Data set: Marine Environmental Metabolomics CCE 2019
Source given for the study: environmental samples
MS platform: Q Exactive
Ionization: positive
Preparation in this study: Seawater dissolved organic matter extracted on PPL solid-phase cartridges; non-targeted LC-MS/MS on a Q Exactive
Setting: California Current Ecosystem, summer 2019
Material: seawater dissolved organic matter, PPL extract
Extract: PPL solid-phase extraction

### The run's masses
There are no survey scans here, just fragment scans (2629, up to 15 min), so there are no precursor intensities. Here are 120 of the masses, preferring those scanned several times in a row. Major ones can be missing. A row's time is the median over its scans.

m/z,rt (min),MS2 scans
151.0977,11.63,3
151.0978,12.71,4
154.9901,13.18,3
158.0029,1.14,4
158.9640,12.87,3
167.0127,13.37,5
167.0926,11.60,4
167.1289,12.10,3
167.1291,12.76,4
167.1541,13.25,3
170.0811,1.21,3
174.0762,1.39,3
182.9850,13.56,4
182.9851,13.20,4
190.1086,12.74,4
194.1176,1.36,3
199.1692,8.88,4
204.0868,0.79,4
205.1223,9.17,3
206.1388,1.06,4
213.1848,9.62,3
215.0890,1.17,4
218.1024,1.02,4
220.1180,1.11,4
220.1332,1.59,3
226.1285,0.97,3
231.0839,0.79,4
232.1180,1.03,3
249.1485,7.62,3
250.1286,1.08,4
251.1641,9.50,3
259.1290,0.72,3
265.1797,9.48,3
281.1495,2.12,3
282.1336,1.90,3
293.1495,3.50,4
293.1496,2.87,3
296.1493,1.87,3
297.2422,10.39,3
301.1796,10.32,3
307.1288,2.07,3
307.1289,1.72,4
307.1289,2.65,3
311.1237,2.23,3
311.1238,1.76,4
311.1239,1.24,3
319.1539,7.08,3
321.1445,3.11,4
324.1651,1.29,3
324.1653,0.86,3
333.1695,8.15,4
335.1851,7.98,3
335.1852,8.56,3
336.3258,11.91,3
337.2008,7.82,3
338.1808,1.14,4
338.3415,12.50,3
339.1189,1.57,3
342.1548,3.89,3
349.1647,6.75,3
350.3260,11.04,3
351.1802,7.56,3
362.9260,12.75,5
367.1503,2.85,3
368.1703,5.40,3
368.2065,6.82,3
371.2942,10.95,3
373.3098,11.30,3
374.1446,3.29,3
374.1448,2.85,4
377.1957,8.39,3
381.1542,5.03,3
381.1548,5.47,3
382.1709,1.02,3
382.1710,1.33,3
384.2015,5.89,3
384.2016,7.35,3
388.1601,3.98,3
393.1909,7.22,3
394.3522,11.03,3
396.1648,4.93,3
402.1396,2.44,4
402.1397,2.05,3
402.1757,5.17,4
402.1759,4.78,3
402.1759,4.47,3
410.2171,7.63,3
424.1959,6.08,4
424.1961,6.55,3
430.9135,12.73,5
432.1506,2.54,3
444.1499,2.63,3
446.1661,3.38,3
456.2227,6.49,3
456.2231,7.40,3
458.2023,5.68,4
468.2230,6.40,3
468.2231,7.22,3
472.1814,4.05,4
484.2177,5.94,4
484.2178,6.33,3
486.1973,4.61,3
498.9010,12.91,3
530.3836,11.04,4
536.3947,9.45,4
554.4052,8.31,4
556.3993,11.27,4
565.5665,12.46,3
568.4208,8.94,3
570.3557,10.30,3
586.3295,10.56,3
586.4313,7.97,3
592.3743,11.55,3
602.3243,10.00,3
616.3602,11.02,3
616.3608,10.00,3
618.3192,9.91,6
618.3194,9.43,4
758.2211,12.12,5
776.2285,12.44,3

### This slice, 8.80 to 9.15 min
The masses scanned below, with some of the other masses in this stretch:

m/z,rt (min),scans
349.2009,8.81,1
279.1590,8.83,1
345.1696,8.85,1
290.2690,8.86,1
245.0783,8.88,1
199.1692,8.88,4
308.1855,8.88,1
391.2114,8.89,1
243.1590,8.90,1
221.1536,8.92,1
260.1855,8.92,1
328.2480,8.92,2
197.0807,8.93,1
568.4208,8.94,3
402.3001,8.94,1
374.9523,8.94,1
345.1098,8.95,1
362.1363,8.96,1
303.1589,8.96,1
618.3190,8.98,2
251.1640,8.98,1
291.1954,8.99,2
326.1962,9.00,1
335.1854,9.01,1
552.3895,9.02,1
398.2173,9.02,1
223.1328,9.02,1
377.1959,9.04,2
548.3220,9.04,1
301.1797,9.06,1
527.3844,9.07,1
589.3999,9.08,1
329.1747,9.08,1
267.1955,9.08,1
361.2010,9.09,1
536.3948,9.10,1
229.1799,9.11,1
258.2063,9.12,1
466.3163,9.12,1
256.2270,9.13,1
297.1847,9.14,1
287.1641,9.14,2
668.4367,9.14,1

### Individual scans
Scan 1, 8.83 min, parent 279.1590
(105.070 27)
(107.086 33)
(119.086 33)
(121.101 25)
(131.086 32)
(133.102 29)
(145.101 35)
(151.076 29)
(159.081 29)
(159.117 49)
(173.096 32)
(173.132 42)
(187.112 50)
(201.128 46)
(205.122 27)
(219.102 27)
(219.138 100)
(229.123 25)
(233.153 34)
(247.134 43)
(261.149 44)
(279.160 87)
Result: Composition C16H23O4+; not identified further. (p = 1.00).
Peak assignments: 279.160: C16H23O4+ precursor; 261.149: C16H21O3+; 247.134: C15H19O3+; 229.123: C15H17O2+; 219.138: C14H19O2+; 219.102: C13H15O3+; 205.122: C13H17O2+; 201.128: C14H17O+; 187.112: C13H15O+; 173.132: C13H17+; 173.096: C12H13O+; 159.117: C12H15+; 159.081: C11H11O+; 151.076: C9H11O2+; 131.086: C10H11+; 119.086: C9H11+; 107.086: C8H11+; 105.070: C8H9+

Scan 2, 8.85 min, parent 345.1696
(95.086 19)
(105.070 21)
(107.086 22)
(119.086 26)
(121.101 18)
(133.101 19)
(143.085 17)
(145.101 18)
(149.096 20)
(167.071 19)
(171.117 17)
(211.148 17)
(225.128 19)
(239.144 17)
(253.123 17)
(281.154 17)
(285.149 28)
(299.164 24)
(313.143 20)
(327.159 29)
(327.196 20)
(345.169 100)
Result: Composition C20H25O5+; not identified further. (p = 1.00).
Peak assignments: 345.169: C20H25O5+ precursor; 327.159: C20H23O4+; 299.164: C19H23O3+; 285.149: C18H21O3+; 281.154: C19H21O2+; 253.123: C17H17O2+; 239.144: C17H19O+; 225.128: C16H17O+; 171.117: C13H15+; 167.071: C9H11O3+; 149.096: C10H13O+; 143.085: C11H11+; 119.086: C9H11+; 107.086: C8H11+; 105.070: C8H9+; 95.086: C7H11+

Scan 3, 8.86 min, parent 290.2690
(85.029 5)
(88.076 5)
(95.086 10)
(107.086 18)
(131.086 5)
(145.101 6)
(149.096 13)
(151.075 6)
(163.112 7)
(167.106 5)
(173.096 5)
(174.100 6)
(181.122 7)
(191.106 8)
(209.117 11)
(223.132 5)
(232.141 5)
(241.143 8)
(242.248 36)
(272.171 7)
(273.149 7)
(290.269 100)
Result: Ion formula probably C16H36NO3+.

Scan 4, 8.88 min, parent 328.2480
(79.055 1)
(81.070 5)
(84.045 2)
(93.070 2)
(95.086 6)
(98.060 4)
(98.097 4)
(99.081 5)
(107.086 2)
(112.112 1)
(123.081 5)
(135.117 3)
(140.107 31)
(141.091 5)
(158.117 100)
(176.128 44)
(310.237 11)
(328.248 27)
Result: [M+H]+ of C18H33NO4; probably CC(C)CC1NC(=O)CCCCCCCC(C)OC(=O)CC1O or a near isomer. (p = 0.77).
Peak assignments: 328.248: C18H34NO4+ precursor; 176.128: C8H18NO3+; 158.117: C8H16NO2+; 141.091: C8H13O2+; 140.107: C8H14NO+; 123.081: C8H11O+; 99.081: C6H11O+; 95.086: C7H11+; 81.070: C6H9+
Ranked candidates for C18H33NO4 [M+H]+: CC(C)CC1NC(=O)CCCCCCCC(C)OC(=O)CC1O: 0.32; something else: 0.68

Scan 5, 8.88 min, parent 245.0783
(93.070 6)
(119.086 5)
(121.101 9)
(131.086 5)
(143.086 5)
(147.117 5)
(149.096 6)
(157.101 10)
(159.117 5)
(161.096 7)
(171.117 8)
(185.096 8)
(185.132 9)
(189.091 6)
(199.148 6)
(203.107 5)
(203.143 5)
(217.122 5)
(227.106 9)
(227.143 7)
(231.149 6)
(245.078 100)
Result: Ion formula probably C12H14NaO4+. (p = 0.60).
Peak assignments: 245.078: C12H14NaO4+ precursor; 161.096: C11H13O+; 149.096: C10H13O+; 143.086: C11H11+; 131.086: C10H11+; 119.086: C9H11+; 93.070: C7H9+

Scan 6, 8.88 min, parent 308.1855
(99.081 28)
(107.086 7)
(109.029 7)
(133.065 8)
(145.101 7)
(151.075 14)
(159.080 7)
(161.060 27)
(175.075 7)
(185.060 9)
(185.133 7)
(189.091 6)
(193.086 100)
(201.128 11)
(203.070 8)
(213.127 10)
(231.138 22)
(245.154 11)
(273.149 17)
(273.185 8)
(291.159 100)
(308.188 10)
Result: C17H26NO4+; most likely C17H22O4 as [M+NH4]+. No structure assigned. (p = 0.99).
Peak assignments: 308.188: C17H26NO4+ precursor; 291.159: C17H23O4+; 273.149: C17H21O3+; 245.154: C16H21O2+; 231.138: C15H19O2+; 213.127: C15H17O+; 201.128: C14H17O+; 193.086: C11H13O3+; 189.091: C12H13O2+; 185.133: C14H17+; 161.060: C10H9O2+; 159.080: C11H11O+; 151.075: C9H11O2+; 133.065: C9H9O+; 109.029: C6H5O2+; 107.086: C8H11+; 99.081: C6H11O+

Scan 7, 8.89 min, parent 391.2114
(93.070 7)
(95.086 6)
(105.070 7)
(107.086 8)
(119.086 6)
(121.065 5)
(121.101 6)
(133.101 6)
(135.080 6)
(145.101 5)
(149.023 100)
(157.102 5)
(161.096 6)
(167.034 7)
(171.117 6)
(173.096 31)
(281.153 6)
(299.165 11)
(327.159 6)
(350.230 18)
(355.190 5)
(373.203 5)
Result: Composition C22H31O6+; not identified further. (p = 1.00).
Peak assignments: 373.203: C22H29O5+; 355.190: C22H27O4+; 327.159: C20H23O4+; 299.165: C19H23O3+; 173.096: C12H13O+; 171.117: C13H15+; 167.034: C8H7O4+; 161.096: C11H13O+; 149.023: C8H5O3+; 135.080: C9H11O+; 121.065: C8H9O+; 119.086: C9H11+; 107.086: C8H11+; 105.070: C8H9+; 95.086: C7H11+; 93.070: C7H9+

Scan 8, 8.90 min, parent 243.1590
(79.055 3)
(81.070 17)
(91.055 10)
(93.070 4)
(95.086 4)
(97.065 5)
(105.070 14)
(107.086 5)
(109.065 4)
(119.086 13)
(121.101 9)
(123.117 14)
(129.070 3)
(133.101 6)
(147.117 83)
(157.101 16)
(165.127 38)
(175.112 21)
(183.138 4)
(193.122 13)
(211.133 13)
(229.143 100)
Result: Tentatively the lipid FA 12:2;O2 methyl ester (C13H22O4, [M+H]+). (p = 0.55).
Peak assignments: 229.143: C12H21O4+; 211.133: C12H19O3+; 193.122: C12H17O2+; 183.138: C11H19O2+; 175.112: C12H15O+; 165.127: C11H17O+; 147.117: C11H15+; 123.117: C9H15+; 119.086: C9H11+; 107.086: C8H11+; 105.070: C8H9+; 97.065: C6H9O+; 95.086: C7H11+; 91.055: C7H7+; 81.070: C6H9+

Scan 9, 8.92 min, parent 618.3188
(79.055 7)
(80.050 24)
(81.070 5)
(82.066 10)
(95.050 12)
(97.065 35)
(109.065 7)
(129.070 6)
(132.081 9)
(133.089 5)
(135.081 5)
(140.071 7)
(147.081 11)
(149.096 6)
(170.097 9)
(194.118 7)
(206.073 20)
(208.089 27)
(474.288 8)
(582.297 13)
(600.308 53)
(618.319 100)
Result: Low-mass fragments fit 170.097 C12H12N+, 149.096 C10H13O+, 147.081 C10H11O+, 140.071 C7H10NO2+, 135.081 C9H11O+, 132.081 C9H10N+, 129.070 C10H9+, 109.065 C7H9O+, 97.065 C6H9O+, 95.050 C6H7O+, 82.066 C5H8N+, 81.070 C6H9+, 80.050 C5H6N+, 79.055 C6H7+. Ranked ion formulas (unconfirmed): C35H44N3O7+ 0.13.

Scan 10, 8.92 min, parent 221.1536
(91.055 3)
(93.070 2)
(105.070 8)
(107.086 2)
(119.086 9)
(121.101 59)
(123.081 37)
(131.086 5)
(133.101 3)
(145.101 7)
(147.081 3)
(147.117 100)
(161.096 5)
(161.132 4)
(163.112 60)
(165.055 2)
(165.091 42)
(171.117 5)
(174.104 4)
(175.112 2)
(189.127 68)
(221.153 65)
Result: Composition C14H21O2+; not identified further. (p = 1.00).
Peak assignments: 221.153: C14H21O2+ precursor; 189.127: C13H17O+; 171.117: C13H15+; 165.091: C10H13O2+; 163.112: C11H15O+; 161.096: C11H13O+; 147.117: C11H15+; 131.086: C10H11+; 123.081: C8H11O+; 119.086: C9H11+; 105.070: C8H9+

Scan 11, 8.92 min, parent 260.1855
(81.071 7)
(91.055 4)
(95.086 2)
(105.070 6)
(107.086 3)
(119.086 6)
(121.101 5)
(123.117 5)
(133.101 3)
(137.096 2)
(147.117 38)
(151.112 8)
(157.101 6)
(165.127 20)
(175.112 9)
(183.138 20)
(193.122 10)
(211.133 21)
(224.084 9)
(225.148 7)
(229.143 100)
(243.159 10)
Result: Elutes with scan 8, and the two masses fit one molecule, C13H22O4, as [M+H]+ there and [M+NH4]+ here. The ion is then C13H26NO4+.
Peak assignments: 243.159: C13H23O4+; 229.143: C12H21O4+; 225.148: C13H21O3+; 211.133: C12H19O3+; 193.122: C12H17O2+; 183.138: C11H19O2+; 175.112: C12H15O+; 165.127: C11H17O+; 151.112: C10H15O+; 147.117: C11H15+; 123.117: C9H15+; 119.086: C9H11+; 105.070: C8H9+; 81.071: C6H9+

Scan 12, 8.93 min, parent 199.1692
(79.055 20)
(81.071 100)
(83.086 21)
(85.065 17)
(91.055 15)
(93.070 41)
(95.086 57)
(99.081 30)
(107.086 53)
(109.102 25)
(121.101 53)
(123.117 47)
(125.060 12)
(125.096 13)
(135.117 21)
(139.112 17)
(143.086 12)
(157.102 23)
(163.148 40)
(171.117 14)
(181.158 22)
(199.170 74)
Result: Composition C12H23O2+; not identified further. (p = 1.00).
Peak assignments: 199.170: C12H23O2+ precursor; 163.148: C12H19+; 139.112: C9H15O+; 135.117: C10H15+; 125.096: C8H13O+; 123.117: C9H15+; 109.102: C8H13+; 107.086: C8H11+; 99.081: C6H11O+; 95.086: C7H11+; 93.070: C7H9+; 91.055: C7H7+; 85.065: C5H9O+; 83.086: C6H11+; 81.071: C6H9+; 79.055: C6H7+

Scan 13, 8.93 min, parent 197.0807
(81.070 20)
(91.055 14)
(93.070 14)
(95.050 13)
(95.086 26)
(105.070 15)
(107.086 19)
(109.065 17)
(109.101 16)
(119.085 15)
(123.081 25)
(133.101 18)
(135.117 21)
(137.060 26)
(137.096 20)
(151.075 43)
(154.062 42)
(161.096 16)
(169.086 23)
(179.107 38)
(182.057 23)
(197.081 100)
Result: C10H13O4+; most likely C10H12O4 as [M+H]+. No structure assigned. (p = 0.73).
Peak assignments: 197.081: C10H13O4+ precursor; 182.057: C9H10O4+•; 169.086: C9H13O3+; 154.062: C8H10O3+•; 151.075: C9H11O2+; 137.060: C8H9O2+; 123.081: C8H11O+; 119.085: C9H11+; 109.101: C8H13+; 109.065: C7H9O+; 107.086: C8H11+; 105.070: C8H9+; 95.086: C7H11+; 95.050: C6H7O+; 93.070: C7H9+; 91.055: C7H7+; 81.070: C6H9+

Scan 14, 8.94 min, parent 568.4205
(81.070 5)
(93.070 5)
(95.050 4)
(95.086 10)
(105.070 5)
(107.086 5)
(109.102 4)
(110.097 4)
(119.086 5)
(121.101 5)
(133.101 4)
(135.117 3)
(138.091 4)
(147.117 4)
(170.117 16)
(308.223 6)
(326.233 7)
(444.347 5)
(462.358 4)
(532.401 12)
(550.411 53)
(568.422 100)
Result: Composition C32H58NO7+; not identified further. (p = 0.99).
Peak assignments: 568.422: C32H58NO7+ precursor; 550.411: C32H56NO6+; 532.401: C32H54NO5+; 462.358: C28H48NO4+; 326.233: C18H32NO4+; 308.223: C18H30NO3+; 170.117: C9H16NO2+; 147.117: C11H15+; 138.091: C8H12NO+; 135.117: C10H15+; 119.086: C9H11+; 110.097: C7H12N+; 109.102: C8H13+; 107.086: C8H11+; 105.070: C8H9+; 95.086: C7H11+; 95.050: C6H7O+; 93.070: C7H9+; 81.070: C6H9+

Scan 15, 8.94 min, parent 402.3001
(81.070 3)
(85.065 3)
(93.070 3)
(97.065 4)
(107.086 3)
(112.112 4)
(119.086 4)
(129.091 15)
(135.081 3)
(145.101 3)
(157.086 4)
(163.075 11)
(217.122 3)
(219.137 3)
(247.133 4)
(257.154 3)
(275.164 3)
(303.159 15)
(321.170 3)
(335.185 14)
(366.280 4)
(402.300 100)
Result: Composition C25H40NO3+; not identified further. A better scan would help confirm this. (p = 0.96).
Peak assignments: 402.300: C25H40NO3+ precursor; 366.280: C25H36NO+; 257.154: C17H21O2+; 217.122: C14H17O2+; 163.075: C10H11O2+; 135.081: C9H11O+; 129.091: C7H13O2+; 119.086: C9H11+; 112.112: C7H14N+; 107.086: C8H11+; 97.065: C6H9O+; 93.070: C7H9+; 85.065: C5H9O+; 81.070: C6H9+

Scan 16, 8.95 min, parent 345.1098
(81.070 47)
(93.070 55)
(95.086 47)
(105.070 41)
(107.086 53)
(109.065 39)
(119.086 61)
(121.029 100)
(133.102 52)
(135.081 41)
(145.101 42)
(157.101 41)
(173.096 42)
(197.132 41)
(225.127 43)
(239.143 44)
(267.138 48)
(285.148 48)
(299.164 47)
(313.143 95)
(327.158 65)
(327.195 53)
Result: Ion formula probably C17H22KO5+. (p = 0.57).
Peak assignments: 225.127: C16H17O+; 197.132: C15H17+; 173.096: C12H13O+; 135.081: C9H11O+; 121.029: C7H5O2+; 119.086: C9H11+; 109.065: C7H9O+; 107.086: C8H11+; 105.070: C8H9+; 95.086: C7H11+; 93.070: C7H9+; 81.070: C6H9+

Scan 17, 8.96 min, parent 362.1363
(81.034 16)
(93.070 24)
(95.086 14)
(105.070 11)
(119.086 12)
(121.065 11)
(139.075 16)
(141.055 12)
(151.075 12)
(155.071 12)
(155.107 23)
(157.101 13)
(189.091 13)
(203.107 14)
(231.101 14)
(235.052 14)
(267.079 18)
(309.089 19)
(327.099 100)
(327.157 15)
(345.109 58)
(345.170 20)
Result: Low-mass fragments fit 155.071 C8H11O3+, 141.055 C7H9O3+, 121.065 C8H9O+, 119.086 C9H11+, 105.070 C8H9+, 95.086 C7H11+, 93.070 C7H9+, 81.034 C5H5O+.

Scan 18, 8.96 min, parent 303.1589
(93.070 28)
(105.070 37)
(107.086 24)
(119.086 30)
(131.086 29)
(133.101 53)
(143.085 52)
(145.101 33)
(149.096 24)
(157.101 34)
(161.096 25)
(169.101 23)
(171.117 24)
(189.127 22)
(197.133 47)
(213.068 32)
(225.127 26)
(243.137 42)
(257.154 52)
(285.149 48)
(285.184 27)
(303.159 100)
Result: Composition C18H23O4+; not identified further. (p = 1.00).
Peak assignments: 303.159: C18H23O4+ precursor; 285.149: C18H21O3+; 257.154: C17H21O2+; 225.127: C16H17O+; 197.133: C15H17+; 189.127: C13H17O+; 171.117: C13H15+; 169.101: C13H13+; 161.096: C11H13O+; 149.096: C10H13O+; 143.085: C11H11+; 131.086: C10H11+; 119.086: C9H11+; 107.086: C8H11+; 105.070: C8H9+; 93.070: C7H9+

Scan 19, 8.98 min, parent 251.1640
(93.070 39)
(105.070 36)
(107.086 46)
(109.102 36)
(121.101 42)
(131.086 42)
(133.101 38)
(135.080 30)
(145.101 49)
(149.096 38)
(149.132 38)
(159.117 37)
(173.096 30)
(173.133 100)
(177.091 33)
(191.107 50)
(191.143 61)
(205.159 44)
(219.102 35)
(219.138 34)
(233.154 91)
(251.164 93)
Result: C15H23O3+; most likely C15H22O3 as [M+H]+. No structure assigned. (p = 0.85).
Peak assignments: 251.164: C15H23O3+ precursor; 233.154: C15H21O2+; 205.159: C14H21O+; 191.143: C13H19O+; 191.107: C12H15O2+; 177.091: C11H13O2+; 173.133: C13H17+; 173.096: C12H13O+; 159.117: C12H15+; 149.132: C11H17+; 149.096: C10H13O+; 135.080: C9H11O+; 131.086: C10H11+; 109.102: C8H13+; 107.086: C8H11+; 105.070: C8H9+; 93.070: C7H9+

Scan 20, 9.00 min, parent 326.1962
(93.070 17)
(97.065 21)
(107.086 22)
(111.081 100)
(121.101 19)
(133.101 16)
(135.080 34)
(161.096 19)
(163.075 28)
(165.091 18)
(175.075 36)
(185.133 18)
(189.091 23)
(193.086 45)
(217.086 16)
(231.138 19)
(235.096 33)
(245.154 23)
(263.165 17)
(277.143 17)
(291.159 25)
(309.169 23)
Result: C17H28NO5+; most likely C17H24O5 as [M+NH4]+. No structure assigned. (p = 0.99).
Peak assignments: 291.159: C17H23O4+; 263.165: C16H23O3+; 245.154: C16H21O2+; 231.138: C15H19O2+; 193.086: C11H13O3+; 185.133: C14H17+; 175.075: C11H11O2+; 165.091: C10H13O2+; 163.075: C10H11O2+; 161.096: C11H13O+; 135.080: C9H11O+; 111.081: C7H11O+; 107.086: C8H11+; 97.065: C6H9O+; 93.070: C7H9+

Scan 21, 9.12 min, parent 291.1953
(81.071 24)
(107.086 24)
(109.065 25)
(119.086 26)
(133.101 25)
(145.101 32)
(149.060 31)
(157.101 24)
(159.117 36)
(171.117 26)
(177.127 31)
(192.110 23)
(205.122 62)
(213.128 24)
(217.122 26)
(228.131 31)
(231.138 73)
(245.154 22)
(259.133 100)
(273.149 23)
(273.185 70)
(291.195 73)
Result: Composition C18H27O3+; not identified further. (p = 1.00).
Peak assignments: 291.195: C18H27O3+ precursor; 273.185: C18H25O2+; 245.154: C16H21O2+; 231.138: C15H19O2+; 213.128: C15H17O+; 205.122: C13H17O2+; 177.127: C12H17O+; 171.117: C13H15+; 159.117: C12H15+; 149.060: C9H9O2+; 119.086: C9H11+; 109.065: C7H9O+; 107.086: C8H11+; 81.071: C6H9+

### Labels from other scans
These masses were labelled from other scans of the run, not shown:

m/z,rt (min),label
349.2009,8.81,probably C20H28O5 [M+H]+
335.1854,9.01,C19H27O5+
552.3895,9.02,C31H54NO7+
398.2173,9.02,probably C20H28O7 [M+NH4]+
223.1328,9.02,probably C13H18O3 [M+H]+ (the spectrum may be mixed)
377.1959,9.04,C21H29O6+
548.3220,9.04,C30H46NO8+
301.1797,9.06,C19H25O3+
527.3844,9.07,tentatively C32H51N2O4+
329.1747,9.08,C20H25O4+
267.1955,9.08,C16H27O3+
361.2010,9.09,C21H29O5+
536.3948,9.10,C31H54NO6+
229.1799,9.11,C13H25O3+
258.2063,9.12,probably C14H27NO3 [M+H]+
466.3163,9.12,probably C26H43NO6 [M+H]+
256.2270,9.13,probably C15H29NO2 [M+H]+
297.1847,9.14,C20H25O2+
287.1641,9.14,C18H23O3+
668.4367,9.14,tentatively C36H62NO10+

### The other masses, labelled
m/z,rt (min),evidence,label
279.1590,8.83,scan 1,C16H23O4+
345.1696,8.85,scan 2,C20H25O5+
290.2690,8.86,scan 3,tentatively C16H36NO3+
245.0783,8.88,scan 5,tentatively C12H14NaO4+
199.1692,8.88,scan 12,C12H23O2+
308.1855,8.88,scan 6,probably C17H22O4 [M+NH4]+
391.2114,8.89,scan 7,C22H31O6+
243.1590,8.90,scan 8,"tentatively FA 12:2;O2 methyl ester, C13H22O4 [M+H]+"
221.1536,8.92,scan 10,C14H21O2+
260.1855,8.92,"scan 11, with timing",probably [M+NH4]+ of the molecule that gives 243.1590 (tentatively FA 12:2;O2 methyl ester)
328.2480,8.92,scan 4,"likely CC(C)CC1NC(=O)CCCCCCCC(C)OC(=O)CC1O or an isomer, C18H33NO4 [M+H]+"
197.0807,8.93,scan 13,probably C10H12O4 [M+H]+
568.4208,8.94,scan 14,C32H58NO7+
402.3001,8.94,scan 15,probably C25H40NO3+
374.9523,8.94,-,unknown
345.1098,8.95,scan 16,tentatively C17H22KO5+
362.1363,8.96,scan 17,unknown
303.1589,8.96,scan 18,C18H23O4+
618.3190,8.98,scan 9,unknown
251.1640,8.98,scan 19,probably C15H22O3 [M+H]+
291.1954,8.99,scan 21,C18H27O3+
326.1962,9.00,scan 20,probably C17H24O5 [M+NH4]+
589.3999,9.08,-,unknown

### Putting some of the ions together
- At 8.90 min, 2 masses probably come from one molecule, tentatively FA 12:2;O2 methyl ester (C13H22O4): 243.1590 [M+H]+ and 260.1855 [M+NH4]+.